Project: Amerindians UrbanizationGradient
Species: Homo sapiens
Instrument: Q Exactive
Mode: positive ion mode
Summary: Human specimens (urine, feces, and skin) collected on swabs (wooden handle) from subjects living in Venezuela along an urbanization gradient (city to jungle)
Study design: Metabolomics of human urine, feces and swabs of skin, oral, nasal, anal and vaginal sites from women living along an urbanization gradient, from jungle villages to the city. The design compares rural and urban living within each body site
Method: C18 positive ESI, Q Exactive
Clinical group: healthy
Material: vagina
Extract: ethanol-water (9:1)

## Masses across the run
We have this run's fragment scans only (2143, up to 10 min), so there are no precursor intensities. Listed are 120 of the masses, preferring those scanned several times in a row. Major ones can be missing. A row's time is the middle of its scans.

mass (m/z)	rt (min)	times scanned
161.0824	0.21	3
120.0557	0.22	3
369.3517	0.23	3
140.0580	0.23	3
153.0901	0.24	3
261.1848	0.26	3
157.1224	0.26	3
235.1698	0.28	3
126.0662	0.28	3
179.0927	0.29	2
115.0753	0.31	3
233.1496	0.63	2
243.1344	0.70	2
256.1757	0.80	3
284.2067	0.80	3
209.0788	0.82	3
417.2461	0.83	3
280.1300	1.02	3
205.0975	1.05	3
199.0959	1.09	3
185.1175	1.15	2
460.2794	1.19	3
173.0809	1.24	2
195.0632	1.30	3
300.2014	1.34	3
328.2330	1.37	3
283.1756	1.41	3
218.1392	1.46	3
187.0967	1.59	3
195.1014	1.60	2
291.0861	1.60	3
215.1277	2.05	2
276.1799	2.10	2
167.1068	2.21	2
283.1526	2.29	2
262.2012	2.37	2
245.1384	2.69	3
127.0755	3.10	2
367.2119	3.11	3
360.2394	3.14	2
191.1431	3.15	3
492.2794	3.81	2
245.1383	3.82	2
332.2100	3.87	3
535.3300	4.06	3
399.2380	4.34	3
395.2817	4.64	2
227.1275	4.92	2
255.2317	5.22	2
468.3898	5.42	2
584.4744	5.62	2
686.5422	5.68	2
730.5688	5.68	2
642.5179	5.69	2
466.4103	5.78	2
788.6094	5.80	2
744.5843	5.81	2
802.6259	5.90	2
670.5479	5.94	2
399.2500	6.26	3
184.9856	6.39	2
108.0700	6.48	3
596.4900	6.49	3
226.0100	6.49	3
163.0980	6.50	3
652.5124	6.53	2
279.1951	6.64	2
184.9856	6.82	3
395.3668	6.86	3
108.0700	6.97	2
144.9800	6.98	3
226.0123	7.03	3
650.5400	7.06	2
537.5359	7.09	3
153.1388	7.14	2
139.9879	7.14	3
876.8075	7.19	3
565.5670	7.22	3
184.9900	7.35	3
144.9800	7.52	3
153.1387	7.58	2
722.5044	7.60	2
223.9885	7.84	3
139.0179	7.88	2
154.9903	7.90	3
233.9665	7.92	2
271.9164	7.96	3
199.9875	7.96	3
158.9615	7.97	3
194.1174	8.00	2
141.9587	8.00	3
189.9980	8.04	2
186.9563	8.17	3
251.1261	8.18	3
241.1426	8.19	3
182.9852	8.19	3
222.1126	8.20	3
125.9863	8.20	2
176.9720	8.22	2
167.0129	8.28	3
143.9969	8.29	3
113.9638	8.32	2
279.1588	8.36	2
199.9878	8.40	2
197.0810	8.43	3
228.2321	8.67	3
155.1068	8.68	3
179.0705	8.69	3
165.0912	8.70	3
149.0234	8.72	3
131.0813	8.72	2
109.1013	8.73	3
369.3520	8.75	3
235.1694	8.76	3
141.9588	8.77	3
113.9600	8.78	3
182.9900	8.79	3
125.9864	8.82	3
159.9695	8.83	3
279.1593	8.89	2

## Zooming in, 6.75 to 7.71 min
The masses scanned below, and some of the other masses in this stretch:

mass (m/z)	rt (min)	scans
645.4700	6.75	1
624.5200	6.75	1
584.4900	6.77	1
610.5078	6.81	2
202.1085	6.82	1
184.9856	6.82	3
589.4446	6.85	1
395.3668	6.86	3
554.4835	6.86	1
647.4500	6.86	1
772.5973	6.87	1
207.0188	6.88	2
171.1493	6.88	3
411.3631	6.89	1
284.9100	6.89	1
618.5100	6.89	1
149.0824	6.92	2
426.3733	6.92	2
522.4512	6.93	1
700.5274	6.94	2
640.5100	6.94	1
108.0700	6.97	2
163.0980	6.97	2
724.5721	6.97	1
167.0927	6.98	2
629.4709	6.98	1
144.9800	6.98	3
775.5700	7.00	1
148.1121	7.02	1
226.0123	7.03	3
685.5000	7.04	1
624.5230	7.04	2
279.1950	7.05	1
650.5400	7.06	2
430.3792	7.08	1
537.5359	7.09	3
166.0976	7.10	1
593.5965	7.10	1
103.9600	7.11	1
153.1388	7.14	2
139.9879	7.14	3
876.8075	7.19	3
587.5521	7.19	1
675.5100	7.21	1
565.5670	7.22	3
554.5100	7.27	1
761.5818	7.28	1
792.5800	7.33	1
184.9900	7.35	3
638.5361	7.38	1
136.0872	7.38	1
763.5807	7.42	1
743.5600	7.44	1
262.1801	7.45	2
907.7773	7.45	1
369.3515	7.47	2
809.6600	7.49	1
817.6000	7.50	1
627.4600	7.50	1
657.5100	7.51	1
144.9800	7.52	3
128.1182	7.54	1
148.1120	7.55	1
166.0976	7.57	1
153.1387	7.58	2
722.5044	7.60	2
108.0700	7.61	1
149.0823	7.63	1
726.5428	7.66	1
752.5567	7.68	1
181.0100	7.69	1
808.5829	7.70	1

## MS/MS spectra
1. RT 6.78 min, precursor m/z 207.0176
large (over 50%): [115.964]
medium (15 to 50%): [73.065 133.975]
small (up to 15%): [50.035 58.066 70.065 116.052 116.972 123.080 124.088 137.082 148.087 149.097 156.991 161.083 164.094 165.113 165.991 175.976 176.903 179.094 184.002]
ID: Likely inorganic or metal-containing ion. A better scan would help confirm this.

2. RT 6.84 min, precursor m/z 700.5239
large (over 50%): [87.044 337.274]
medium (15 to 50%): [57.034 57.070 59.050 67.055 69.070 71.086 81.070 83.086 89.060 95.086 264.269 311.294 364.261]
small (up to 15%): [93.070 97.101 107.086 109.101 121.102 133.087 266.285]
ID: Best ion formula, uncertain: C39H75NO7P+. A better scan would help confirm this.

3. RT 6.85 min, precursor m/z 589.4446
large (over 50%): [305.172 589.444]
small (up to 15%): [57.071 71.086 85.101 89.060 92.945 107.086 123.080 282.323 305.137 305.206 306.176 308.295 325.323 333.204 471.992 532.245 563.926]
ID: Ranked ion formulas (unconfirmed): C31H61N2O8+, score 0.13.

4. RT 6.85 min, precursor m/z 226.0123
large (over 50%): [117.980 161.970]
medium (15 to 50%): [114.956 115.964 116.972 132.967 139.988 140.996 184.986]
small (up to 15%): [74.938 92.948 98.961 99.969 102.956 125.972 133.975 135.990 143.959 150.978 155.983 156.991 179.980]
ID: Likely inorganic or metal-containing ion.

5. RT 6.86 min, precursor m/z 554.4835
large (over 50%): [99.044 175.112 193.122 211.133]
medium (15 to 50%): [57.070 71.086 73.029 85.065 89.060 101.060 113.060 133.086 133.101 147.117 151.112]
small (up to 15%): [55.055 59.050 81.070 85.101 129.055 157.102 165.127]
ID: Low-mass fragments fit 133.101 C10H13+, 89.060 C4H9O2+, 73.029 C3H5O2+, 71.086 C5H11+, 57.070 C4H9+.

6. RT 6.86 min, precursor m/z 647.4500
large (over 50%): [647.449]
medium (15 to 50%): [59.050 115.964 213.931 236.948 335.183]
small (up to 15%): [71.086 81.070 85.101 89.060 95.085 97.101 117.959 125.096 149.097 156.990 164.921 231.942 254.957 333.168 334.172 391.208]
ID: Ion C36H64NaO8+, likely [M+Na]+ of C36H64O8; structure open.

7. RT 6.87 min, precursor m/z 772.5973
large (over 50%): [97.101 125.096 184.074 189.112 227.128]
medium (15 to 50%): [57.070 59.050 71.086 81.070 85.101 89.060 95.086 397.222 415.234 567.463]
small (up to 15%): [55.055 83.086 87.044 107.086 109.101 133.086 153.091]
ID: Low-mass fragments fit 97.101 C7H13+, 89.060 C4H9O2+, 81.070 C6H9+, 71.086 C5H11+, 57.070 C4H9+.

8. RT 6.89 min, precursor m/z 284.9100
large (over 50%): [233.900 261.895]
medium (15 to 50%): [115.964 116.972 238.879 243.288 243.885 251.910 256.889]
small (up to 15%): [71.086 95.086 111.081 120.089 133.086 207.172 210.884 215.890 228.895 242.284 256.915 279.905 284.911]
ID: Likely inorganic or metal-containing ion.

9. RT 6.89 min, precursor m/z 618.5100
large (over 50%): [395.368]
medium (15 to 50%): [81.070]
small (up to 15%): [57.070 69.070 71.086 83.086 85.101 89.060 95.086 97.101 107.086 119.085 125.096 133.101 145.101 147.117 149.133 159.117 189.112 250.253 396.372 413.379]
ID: Ion C38H68NO5+, likely [M+NH4]+ of C38H64O5; structure open.

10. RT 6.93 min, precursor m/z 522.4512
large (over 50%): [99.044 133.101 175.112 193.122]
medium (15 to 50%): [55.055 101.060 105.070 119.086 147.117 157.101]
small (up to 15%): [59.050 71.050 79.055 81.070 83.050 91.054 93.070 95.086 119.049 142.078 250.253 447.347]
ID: Ranked ion formulas (unconfirmed): C32H60NO4+, score 0.83. Low-mass fragments fit 157.101 C12H13+, 147.117 C11H15+, 133.101 C10H13+, 105.070 C8H9+, 55.055 C4H7+.

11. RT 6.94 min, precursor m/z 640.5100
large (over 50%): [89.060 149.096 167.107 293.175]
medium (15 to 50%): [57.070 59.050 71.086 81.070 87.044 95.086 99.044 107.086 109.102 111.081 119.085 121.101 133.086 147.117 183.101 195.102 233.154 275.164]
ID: Low-mass fragments fit 109.102 C8H13+, 107.086 C8H11+, 89.060 C4H9O2+, 87.044 C4H7O2+, 71.086 C5H11+.

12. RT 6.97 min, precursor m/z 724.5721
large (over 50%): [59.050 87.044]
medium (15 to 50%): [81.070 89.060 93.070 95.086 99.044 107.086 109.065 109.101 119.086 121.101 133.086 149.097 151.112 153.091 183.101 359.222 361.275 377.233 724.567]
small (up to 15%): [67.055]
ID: Likely the lipid HexCer 34:0;O2 (C40H79NO8, [M+Na]+). This ion alone may not settle the call.

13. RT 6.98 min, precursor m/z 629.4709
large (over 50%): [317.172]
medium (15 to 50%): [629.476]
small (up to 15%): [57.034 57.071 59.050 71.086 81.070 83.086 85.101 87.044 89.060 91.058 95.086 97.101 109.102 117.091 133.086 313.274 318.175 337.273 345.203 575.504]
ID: Low-mass fragments fit 89.060 C4H9O2+, 81.070 C6H9+, 71.086 C5H11+, 59.050 C3H7O+, 57.071 C4H9+.

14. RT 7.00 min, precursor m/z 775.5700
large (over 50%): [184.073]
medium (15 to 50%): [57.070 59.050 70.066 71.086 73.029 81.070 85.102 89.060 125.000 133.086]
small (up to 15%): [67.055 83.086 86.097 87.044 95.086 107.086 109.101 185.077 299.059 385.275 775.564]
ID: Low-mass fragments fit 89.060 C4H9O2+, 81.070 C6H9+, 71.086 C5H11+, 59.050 C3H7O+, 57.070 C4H9+.

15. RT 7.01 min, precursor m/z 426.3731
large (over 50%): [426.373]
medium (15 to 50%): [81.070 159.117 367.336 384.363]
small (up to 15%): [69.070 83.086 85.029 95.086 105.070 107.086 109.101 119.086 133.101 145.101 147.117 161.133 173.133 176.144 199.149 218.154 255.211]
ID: Best ion formula, uncertain: C29H48NO+. A better scan would help confirm this.

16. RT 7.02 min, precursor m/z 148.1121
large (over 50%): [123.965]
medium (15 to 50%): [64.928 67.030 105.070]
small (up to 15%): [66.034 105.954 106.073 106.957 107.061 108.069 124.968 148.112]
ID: Ion formula C10H14N+; adduct and structure open. A better scan would help confirm this. Much of the strong signal is not assigned to this ion.

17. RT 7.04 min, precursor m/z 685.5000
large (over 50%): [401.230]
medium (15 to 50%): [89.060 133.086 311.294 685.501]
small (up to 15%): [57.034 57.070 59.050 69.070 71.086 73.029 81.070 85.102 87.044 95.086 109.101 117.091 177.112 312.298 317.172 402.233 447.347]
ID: Ranked ion formulas (unconfirmed): C37H69N2O9+, score 0.16. Low-mass fragments fit 89.060 C4H9O2+, 87.044 C4H7O2+, 71.086 C5H11+, 59.050 C3H7O+, 57.034 C3H5O+.

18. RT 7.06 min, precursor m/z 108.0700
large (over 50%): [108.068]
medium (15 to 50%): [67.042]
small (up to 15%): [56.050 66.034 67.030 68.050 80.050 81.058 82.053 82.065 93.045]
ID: Low-mass fragments fit 93.045 C5H5N2+, 80.050 C5H6N+, 68.050 C4H6N+, 67.030 C3H3N2+, 66.034 C4H4N+.

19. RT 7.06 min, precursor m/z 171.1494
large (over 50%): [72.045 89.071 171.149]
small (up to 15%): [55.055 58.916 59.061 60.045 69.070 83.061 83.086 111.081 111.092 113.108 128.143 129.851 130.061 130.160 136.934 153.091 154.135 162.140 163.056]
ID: Ion C9H19N2O+, likely [M+H]+ of C9H18N2O; structure open.
Possible structures for C9H18N2O [M+H]+ (probability): 3-Cyclohexyl-1,1-dimethylurea, CN(C)C(=O)NC1CCCCC1 (28%); other (72%)

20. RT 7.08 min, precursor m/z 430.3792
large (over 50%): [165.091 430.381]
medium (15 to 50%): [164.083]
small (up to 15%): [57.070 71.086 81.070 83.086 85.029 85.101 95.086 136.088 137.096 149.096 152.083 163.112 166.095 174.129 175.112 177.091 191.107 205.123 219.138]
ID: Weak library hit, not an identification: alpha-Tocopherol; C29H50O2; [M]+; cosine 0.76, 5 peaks.

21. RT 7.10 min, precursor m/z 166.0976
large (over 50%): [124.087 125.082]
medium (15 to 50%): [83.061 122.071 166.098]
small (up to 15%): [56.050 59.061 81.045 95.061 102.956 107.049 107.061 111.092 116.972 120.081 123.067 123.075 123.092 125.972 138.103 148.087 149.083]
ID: Ion C8H12N3O+, likely [M+H]+ of C8H11N3O; structure open.
Possible structures for C8H11N3O [M+H]+ (probability): N-[(2-methylpyrimidin-4-yl)methyl]acetamide, CC(=O)NCc1ccnc(C)n1 (5%); CC(=O)Cc1cnc(C)nc1N (in silico) (5%); Cc1ncc(CCC=O)c(N)n1 (in silico) (3%); other (87%)

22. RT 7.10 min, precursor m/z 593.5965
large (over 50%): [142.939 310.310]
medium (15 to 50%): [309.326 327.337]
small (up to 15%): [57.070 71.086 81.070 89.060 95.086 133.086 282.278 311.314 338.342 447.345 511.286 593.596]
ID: Likely CCCCCCCCCCCCCCCCCC(=O)NCCNC(=O)CCCCCCCCCCCCCCCCC or a close isomer (C38H76N2O2, [M+H]+).

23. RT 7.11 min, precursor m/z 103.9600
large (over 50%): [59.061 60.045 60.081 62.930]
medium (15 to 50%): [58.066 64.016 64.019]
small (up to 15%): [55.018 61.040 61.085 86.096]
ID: Not annotated.

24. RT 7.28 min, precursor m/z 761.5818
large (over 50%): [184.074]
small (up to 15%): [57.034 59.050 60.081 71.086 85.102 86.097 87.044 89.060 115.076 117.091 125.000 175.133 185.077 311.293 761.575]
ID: Ion formula C41H82N2O8P+; adduct and structure open.

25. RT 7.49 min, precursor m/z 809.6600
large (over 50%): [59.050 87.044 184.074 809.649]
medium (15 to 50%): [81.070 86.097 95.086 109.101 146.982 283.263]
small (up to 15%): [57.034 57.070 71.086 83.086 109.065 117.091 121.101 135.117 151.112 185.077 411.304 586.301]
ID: Low-mass fragments fit 95.086 C7H11+, 87.044 C4H7O2+, 86.097 C5H12N+, 81.070 C6H9+, 59.050 C3H7O+.

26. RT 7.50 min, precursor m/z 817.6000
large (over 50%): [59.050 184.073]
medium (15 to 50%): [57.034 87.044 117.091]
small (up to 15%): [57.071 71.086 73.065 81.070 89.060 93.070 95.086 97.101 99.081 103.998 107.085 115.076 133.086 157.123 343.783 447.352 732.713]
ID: Low-mass fragments fit 157.123 C9H17O2+, 87.044 C4H7O2+, 81.070 C6H9+, 59.050 C3H7O+, 57.034 C3H5O+.

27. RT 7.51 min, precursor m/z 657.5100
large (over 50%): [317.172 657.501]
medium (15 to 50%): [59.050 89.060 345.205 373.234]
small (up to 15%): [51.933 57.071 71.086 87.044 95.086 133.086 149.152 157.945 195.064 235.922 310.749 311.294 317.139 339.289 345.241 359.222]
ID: Low-mass fragments fit 95.086 C7H11+, 89.060 C4H9O2+, 87.044 C4H7O2+, 59.050 C3H7O+, 57.071 C4H9+.

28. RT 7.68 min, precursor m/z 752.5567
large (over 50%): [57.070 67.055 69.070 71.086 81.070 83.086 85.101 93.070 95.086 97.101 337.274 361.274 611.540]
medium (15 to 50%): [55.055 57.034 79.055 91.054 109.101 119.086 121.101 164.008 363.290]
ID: Ion formula C43H79NO7P+; adduct and structure open.

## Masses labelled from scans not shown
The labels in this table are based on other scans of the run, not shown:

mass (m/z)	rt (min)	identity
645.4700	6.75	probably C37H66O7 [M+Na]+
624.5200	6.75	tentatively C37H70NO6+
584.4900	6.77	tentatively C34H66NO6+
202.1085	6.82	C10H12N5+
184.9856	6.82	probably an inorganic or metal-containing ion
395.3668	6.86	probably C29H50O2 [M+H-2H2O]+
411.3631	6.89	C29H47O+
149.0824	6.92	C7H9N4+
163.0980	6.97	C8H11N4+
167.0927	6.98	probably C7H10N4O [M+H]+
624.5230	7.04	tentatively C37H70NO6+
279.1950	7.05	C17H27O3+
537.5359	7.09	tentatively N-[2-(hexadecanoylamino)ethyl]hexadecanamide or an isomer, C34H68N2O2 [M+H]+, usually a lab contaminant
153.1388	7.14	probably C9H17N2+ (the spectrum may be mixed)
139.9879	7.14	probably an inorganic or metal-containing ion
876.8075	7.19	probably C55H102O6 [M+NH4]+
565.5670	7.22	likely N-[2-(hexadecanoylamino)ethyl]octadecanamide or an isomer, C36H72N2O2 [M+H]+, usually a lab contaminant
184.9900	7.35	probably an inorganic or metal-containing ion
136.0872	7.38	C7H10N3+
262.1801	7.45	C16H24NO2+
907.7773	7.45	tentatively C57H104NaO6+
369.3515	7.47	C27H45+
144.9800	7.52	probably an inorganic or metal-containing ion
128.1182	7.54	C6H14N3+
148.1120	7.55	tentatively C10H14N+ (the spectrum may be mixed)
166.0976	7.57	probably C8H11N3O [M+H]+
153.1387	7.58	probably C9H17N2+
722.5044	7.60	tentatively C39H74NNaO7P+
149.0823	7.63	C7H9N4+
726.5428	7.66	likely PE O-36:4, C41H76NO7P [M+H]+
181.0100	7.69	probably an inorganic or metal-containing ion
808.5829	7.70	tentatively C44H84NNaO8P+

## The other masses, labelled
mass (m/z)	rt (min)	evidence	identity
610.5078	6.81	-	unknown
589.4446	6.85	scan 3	unknown
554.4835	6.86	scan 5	unknown
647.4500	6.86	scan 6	probably C36H64O8 [M+Na]+
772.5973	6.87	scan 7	unknown
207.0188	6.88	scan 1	probably an inorganic or metal-containing ion
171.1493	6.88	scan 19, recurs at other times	probably C9H18N2O [M+H]+ (perhaps background, or a peak's tail)
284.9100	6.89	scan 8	probably an inorganic or metal-containing ion
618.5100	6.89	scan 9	probably C38H64O5 [M+NH4]+
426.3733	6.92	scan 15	tentatively C29H48NO+
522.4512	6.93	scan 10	unknown
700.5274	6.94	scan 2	tentatively C39H75NO7P+
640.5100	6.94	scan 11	unknown
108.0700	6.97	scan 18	unknown
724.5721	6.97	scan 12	likely HexCer 34:0;O2, C40H79NO8 [M+Na]+
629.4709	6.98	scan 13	unknown
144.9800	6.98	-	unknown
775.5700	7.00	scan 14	unknown
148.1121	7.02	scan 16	probably C10H14N+ (the spectrum may be mixed)
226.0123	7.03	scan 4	probably an inorganic or metal-containing ion
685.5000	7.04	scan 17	unknown
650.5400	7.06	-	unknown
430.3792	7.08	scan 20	unknown
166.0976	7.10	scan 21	probably C8H11N3O [M+H]+
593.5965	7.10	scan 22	likely CCCCCCCCCCCCCCCCCC(=O)NCCNC(=O)CCCCCCCCCCCCCCCCC or an isomer, C38H76N2O2 [M+H]+, usually a lab contaminant
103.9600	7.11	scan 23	unknown
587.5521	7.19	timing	probably [M+Na]+ of the molecule that gives 565.5670 (likely N-[2-(hexadecanoylamino)ethyl]octadecanamide or an isomer), usually a lab contaminant
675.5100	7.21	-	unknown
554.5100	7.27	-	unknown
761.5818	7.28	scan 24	C41H82N2O8P+
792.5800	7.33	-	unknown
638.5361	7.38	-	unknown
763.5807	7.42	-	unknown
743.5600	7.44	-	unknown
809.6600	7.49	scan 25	unknown
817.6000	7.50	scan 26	unknown
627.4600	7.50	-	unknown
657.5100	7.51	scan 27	unknown
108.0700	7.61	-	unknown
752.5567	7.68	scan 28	C43H79NO7P+

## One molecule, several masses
- At 7.22 min, 2 masses probably come from one molecule, likely N-[2-(hexadecanoylamino)ethyl]octadecanamide or an isomer (C36H72N2O2), usually a lab contaminant: 565.5670 [M+H]+ and 587.5521 [M+Na]+.